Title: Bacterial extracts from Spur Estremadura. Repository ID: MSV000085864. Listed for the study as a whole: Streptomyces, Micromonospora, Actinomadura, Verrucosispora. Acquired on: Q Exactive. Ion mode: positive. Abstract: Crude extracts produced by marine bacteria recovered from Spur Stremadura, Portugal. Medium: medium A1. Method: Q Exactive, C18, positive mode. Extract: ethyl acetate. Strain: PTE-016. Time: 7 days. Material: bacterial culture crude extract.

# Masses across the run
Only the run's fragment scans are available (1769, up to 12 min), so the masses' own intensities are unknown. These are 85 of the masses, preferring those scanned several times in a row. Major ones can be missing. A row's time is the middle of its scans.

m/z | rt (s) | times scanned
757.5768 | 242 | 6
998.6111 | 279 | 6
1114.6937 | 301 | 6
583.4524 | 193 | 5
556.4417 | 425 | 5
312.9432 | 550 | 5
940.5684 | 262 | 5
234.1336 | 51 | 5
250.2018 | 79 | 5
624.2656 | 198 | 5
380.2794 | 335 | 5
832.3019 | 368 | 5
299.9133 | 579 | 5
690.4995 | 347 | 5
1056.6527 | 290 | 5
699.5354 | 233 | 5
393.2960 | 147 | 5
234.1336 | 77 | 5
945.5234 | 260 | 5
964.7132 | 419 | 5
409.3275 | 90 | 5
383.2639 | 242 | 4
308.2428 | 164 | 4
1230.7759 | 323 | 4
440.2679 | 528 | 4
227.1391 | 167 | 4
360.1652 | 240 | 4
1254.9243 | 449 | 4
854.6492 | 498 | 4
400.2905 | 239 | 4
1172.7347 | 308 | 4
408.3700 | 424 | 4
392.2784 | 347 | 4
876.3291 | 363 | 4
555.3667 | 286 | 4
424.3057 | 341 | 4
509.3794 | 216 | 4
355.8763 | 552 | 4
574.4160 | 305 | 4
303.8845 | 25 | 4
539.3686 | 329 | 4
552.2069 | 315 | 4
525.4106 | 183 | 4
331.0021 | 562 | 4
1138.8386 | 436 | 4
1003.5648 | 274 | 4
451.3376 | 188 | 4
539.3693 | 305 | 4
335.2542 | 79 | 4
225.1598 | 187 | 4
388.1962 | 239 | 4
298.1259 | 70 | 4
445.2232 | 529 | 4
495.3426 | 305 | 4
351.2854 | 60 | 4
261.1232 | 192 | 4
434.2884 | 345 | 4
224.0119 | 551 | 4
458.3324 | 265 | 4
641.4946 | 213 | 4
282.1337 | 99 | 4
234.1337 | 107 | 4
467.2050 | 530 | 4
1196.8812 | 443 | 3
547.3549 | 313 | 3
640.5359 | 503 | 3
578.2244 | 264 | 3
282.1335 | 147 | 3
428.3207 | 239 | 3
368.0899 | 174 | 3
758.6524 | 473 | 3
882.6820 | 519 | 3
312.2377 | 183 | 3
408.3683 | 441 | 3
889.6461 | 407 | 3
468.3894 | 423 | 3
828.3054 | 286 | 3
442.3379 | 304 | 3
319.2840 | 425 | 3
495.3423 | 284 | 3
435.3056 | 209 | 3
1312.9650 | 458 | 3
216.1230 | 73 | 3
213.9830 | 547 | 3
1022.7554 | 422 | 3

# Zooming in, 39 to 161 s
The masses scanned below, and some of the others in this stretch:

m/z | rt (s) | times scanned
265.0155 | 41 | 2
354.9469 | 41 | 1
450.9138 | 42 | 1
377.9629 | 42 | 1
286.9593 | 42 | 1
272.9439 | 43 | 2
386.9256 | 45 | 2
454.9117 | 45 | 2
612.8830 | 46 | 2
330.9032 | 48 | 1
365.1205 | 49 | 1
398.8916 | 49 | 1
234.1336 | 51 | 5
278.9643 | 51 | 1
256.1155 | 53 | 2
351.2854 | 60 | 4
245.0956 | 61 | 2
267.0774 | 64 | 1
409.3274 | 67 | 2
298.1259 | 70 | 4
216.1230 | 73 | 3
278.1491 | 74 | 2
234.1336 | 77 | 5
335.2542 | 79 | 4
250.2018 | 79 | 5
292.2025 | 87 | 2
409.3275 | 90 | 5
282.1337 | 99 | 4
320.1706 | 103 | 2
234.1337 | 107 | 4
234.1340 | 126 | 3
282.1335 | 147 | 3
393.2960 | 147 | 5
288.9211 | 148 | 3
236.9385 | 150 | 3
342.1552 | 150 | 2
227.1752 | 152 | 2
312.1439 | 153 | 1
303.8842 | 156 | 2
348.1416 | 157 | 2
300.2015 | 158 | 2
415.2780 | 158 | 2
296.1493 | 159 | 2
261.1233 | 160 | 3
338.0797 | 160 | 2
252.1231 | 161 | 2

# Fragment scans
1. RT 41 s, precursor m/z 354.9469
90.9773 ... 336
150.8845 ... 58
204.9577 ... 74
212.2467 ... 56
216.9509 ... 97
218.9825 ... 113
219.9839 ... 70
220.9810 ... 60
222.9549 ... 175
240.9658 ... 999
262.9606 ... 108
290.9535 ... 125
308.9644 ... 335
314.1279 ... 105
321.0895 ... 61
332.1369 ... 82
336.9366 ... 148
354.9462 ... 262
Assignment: Likely inorganic or metal-containing ion. (p = 0.65)

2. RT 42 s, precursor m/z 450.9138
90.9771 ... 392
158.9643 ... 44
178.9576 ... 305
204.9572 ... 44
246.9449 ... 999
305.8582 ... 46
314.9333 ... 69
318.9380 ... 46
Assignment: Likely inorganic or metal-containing ion. (p = 0.65)

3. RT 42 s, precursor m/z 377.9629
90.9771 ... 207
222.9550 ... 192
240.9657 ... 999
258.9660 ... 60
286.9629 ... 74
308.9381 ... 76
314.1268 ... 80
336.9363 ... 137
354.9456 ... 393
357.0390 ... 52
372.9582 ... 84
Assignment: Likely inorganic or metal-containing ion. (p = 0.65)

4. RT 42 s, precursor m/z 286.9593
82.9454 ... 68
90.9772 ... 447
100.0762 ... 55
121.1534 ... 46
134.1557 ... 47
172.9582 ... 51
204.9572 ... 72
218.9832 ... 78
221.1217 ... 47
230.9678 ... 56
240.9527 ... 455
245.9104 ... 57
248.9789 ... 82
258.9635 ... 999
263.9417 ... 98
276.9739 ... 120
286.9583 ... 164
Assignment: Likely inorganic or metal-containing ion. (p = 0.80)

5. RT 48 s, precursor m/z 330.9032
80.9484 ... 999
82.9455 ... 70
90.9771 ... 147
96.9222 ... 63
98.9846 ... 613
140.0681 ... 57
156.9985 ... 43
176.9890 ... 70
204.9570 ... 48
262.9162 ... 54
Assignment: Likely inorganic or metal-containing ion. (p = 0.80)

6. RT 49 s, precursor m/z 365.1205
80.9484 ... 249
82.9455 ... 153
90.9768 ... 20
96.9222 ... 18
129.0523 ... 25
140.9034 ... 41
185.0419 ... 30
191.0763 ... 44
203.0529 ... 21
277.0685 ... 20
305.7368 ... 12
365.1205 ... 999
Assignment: Ion formula C16H22NaO8+; adduct and structure open. This ion alone may not settle the call.

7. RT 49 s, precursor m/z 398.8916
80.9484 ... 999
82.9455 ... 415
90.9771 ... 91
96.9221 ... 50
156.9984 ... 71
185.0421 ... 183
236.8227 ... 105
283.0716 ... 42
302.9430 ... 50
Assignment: Likely inorganic or metal-containing ion. (p = 0.65)

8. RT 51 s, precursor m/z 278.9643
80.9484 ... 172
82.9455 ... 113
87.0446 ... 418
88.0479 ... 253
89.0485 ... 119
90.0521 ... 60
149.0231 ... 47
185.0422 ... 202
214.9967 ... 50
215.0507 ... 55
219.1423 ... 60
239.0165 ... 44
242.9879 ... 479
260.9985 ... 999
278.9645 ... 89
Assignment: Mass differences fit HCl to 242.9879. No confident formula. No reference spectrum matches.

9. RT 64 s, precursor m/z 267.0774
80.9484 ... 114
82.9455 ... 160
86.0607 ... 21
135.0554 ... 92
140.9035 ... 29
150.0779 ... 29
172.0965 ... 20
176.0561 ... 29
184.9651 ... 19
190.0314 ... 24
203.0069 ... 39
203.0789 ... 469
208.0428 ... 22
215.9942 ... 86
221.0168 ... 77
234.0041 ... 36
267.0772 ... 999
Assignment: C10H16N2NaO3S+; most likely C10H16N2O3S as [M+Na]+. No structure assigned. This ion alone may not settle the call. (p = 0.92).
Assigned peaks:
- 267.0772 C10H16N2NaO3S+ precursor
- 208.0428 C10H10NO2S+
- 203.0789 C9H12N2NaO2+
- 190.0314 C10H8NOS+
- 172.0965 C8H14NO3+
- 135.0554 C7H7N2O+
- 86.0607 C4H8NO+

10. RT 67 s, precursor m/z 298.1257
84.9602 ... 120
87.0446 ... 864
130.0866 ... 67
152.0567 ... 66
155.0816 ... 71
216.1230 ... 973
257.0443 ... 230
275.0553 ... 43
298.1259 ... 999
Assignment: C12H21NNaO6+; most likely C12H21NO6 as [M+Na]+. No structure assigned. (p = 0.91). Likely class: Carboxylic acids and derivatives.
Structure candidates for C12H21NO6 [M+Na]+, most likely first:
- 0.47 2-[bis(2-acetyloxyethyl)amino]ethyl acetate, CC(=O)OCCN(CCOC(C)=O)CCOC(C)=O
- 0.53 something else
Assigned peaks:
- 298.1259 C12H21NNaO6+ precursor
- 216.1230 C10H18NO4+
- 130.0866 C6H12NO2+
- 87.0446 C4H7O2+

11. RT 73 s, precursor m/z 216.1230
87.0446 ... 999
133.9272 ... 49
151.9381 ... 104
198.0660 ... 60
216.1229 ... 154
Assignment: Ion formula C10H18NO4+; adduct and structure open. (p = 0.97).
Assigned peaks:
- 216.1229 C10H18NO4+ precursor
- 87.0446 C4H7O2+

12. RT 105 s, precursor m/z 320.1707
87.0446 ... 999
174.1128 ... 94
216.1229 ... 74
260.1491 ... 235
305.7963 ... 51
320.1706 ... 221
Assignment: Tentatively CC(=O)OCCOCCN(CCOC(C)=O)CCOC(C)=O (C14H25NO7, [M+H]+). (p = 0.50).
Structure candidates for C14H25NO7 [M+H]+, most likely first:
- 0.50 CC(=O)OCCOCCN(CCOC(C)=O)CCOC(C)=O
- 0.50 something else
Assigned peaks:
- 320.1706 C14H26NO7+ precursor
- 260.1491 C12H22NO5+
- 216.1229 C10H18NO4+
- 174.1128 C8H16NO3+
- 87.0446 C4H7O2+

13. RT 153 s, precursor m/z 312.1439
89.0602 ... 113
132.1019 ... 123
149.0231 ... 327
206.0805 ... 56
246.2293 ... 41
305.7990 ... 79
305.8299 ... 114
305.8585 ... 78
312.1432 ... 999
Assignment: Tentative composition C15H22NO6+. (p = 0.79).
Assigned peaks:
- 312.1432 C15H22NO6+ precursor
- 206.0805 C11H12NO3+
- 149.0231 C8H5O3+
- 132.1019 C6H14NO2+
- 89.0602 C4H9O2+

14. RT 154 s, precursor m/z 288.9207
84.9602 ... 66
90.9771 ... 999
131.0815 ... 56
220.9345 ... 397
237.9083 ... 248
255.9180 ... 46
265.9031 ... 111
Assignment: Likely inorganic or metal-containing ion. (p = 0.80)

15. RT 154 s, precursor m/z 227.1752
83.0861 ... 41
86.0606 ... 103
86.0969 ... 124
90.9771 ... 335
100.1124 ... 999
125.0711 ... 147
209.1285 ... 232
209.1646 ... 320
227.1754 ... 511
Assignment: Tentatively 1,8-diazacyclotetradecane-2,7-dione, O=C1CCCCC(=O)NCCCCCCN1 (C12H22N2O2, [M+H]+). (p = 0.62).
Structure candidates for C12H22N2O2 [M+H]+, most likely first:
- 0.62 1,8-diazacyclotetradecane-2,7-dione, O=C1CCCCC(=O)NCCCCCCN1
- 0.38 something else
Assigned peaks:
- 227.1754 C12H23N2O2+ precursor
- 209.1646 C12H21N2O+
- 125.0711 C6H9N2O+
- 100.1124 C6H14N+
- 86.0969 C5H12N+
- 86.0606 C4H8NO+
- 83.0861 C6H11+

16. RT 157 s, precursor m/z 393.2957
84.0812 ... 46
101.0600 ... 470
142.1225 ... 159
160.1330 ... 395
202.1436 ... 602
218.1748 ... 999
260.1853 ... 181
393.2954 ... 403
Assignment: Formula candidates: C19H41N2O6+ 0.85. Under C19H41N2O6+: fragments: 260.1853 C13H26NO4+, 218.1748 C11H24NO3+, 202.1436 C10H20NO3+, 160.1330 C8H18NO2+, 142.1225 C8H16NO+, 101.0600 C5H9O2+, 84.0812 C5H10N+. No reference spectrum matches.

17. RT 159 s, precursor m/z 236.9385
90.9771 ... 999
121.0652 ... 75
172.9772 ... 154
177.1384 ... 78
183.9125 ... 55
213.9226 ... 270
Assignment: Likely inorganic or metal-containing ion. (p = 0.80)

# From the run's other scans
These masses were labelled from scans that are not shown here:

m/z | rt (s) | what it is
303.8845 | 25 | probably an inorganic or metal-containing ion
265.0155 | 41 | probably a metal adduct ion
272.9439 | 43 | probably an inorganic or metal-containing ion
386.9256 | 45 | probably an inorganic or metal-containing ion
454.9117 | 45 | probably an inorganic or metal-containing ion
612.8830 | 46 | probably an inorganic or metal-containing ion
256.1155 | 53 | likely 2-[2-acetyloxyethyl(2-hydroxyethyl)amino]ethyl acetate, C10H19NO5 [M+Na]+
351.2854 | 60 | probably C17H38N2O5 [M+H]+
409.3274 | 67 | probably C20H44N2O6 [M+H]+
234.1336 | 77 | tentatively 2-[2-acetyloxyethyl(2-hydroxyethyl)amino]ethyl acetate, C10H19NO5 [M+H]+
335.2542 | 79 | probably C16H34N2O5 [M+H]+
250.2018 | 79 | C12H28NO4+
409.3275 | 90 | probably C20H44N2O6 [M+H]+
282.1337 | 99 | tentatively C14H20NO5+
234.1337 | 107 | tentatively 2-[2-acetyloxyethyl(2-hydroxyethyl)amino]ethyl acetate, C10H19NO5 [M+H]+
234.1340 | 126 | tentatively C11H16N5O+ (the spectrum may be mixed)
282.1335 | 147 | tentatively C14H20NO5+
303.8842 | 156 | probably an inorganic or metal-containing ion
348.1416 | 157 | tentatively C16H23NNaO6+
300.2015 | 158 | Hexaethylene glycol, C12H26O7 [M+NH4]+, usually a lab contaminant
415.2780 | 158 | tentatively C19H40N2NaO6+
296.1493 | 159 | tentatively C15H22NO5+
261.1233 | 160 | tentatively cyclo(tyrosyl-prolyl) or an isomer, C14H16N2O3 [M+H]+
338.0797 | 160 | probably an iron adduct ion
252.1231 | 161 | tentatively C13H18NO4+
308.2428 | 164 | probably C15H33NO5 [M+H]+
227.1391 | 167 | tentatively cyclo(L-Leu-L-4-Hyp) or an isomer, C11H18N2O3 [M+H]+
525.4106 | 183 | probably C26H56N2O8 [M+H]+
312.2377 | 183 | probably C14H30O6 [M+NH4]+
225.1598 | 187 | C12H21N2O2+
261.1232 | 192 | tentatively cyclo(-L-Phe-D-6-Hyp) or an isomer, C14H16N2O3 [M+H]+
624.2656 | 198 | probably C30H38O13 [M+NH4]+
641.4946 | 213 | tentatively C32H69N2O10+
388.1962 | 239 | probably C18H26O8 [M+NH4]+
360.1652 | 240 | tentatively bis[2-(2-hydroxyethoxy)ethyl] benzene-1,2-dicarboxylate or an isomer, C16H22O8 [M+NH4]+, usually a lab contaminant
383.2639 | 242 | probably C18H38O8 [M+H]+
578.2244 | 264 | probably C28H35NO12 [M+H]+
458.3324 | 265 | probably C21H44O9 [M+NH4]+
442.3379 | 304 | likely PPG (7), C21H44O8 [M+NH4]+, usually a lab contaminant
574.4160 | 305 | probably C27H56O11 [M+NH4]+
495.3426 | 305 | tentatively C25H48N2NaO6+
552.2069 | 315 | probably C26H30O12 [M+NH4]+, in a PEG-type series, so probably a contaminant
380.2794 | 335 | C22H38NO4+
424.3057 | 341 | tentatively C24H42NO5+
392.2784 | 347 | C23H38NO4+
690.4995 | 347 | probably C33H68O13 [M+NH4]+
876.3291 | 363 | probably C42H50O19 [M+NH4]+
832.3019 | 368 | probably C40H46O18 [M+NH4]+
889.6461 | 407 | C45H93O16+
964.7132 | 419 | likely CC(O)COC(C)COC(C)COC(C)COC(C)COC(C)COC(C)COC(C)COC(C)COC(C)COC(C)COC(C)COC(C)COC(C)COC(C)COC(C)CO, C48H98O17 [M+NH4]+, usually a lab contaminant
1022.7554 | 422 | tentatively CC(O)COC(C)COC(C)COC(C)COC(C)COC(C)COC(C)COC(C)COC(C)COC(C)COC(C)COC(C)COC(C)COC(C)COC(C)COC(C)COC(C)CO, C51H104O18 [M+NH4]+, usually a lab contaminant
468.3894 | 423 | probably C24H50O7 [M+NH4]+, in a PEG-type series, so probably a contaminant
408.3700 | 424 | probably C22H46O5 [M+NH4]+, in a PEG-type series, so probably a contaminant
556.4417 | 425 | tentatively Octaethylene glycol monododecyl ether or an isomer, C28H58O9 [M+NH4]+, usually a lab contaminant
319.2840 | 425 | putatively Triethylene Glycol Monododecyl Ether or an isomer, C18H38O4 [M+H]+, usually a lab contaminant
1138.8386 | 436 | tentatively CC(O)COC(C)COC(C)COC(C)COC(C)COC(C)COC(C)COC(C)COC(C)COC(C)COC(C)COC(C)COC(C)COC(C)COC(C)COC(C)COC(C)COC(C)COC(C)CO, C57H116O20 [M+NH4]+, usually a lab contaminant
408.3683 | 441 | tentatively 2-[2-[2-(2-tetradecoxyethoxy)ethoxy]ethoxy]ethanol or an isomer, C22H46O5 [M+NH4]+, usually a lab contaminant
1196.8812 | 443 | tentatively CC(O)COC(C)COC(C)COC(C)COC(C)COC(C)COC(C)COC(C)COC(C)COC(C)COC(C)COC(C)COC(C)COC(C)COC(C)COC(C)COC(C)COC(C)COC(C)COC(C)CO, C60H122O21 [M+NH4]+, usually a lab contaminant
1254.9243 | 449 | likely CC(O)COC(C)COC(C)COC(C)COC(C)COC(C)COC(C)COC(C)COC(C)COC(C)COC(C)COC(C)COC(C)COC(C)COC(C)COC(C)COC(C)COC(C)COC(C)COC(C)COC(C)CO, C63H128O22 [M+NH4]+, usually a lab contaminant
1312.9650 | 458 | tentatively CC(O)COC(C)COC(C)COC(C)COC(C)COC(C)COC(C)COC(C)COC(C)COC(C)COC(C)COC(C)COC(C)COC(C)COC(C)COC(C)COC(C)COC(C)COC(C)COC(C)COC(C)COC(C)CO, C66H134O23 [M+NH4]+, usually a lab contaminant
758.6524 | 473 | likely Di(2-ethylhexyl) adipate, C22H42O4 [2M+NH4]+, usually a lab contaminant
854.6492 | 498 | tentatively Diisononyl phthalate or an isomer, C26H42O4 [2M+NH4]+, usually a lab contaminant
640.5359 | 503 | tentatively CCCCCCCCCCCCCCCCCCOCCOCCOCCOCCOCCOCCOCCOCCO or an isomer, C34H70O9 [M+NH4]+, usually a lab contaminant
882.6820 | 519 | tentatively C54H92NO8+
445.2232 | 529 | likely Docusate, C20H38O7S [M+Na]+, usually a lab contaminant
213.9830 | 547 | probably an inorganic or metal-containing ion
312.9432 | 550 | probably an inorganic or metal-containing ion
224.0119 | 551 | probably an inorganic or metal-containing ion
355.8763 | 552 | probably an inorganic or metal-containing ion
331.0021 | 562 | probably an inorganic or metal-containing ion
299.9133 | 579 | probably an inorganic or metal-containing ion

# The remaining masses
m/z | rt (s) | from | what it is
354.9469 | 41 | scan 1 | probably an inorganic or metal-containing ion
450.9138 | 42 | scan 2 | probably an inorganic or metal-containing ion
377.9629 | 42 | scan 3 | probably an inorganic or metal-containing ion
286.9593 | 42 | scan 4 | probably an inorganic or metal-containing ion
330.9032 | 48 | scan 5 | probably an inorganic or metal-containing ion
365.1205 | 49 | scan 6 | probably C16H22NaO8+
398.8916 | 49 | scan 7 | probably an inorganic or metal-containing ion
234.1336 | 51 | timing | probably [M+H]+ of the molecule that gives 256.1155 (C10H19NO5)
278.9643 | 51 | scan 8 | unlabelled
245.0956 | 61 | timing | probably [M+H]+ of the molecule that gives 267.0774 (C10H16N2O3S)
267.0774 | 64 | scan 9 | probably C10H16N2O3S [M+Na]+
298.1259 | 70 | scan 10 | probably C12H21NO6 [M+Na]+
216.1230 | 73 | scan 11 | C10H18NO4+
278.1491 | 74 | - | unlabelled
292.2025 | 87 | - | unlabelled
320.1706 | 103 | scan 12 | tentatively CC(=O)OCCOCCN(CCOC(C)=O)CCOC(C)=O, C14H25NO7 [M+H]+
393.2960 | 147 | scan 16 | unlabelled
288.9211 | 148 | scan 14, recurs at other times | probably an inorganic or metal-containing ion (perhaps background, or a peak's tail)
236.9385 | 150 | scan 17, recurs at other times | probably an inorganic or metal-containing ion (perhaps background, or a peak's tail)
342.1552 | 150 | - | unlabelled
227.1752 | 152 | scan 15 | tentatively 1,8-diazacyclotetradecane-2,7-dione, C12H22N2O2 [M+H]+, usually a lab contaminant
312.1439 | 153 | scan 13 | tentatively C15H22NO6+
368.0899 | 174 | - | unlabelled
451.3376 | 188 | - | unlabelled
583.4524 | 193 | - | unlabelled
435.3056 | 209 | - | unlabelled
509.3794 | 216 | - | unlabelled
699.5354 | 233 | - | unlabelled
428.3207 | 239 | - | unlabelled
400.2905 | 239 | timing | probably [M+NH4]+ of the molecule that gives 383.2639 (C18H38O8)
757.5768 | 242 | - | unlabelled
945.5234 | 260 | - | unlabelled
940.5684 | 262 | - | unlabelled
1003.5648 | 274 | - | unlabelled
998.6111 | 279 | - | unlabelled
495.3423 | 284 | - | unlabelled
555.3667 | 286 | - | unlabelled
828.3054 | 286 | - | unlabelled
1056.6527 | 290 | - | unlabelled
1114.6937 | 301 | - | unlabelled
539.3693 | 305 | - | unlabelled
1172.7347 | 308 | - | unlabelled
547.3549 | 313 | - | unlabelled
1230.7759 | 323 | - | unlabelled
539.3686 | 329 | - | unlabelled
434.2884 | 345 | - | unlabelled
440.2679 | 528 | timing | probably [M+NH4]+ of the molecule that gives 445.2232 (likely Docusate), usually a lab contaminant
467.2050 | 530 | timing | probably [M+2Na-H]+ of the molecule that gives 445.2232 (likely Docusate), usually a lab contaminant

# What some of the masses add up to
- At 53 s, 2 masses probably come from one molecule, likely 2-[2-acetyloxyethyl(2-hydroxyethyl)amino]ethyl acetate (C10H19NO5): 256.1155 [M+Na]+ and 234.1336 [M+H]+.
- At 64 s, 2 masses probably come from one molecule, C10H16N2O3S: 267.0774 [M+Na]+ and 245.0956 [M+H]+.
- At 242 s, 2 masses probably come from one molecule, C18H38O8: 383.2639 [M+H]+ and 400.2905 [M+NH4]+.
- At 529 s, 3 masses probably come from one molecule, likely Docusate (C20H38O7S), usually a lab contaminant: 445.2232 [M+Na]+, 440.2679 [M+NH4]+ and 467.2050 [M+2Na-H]+.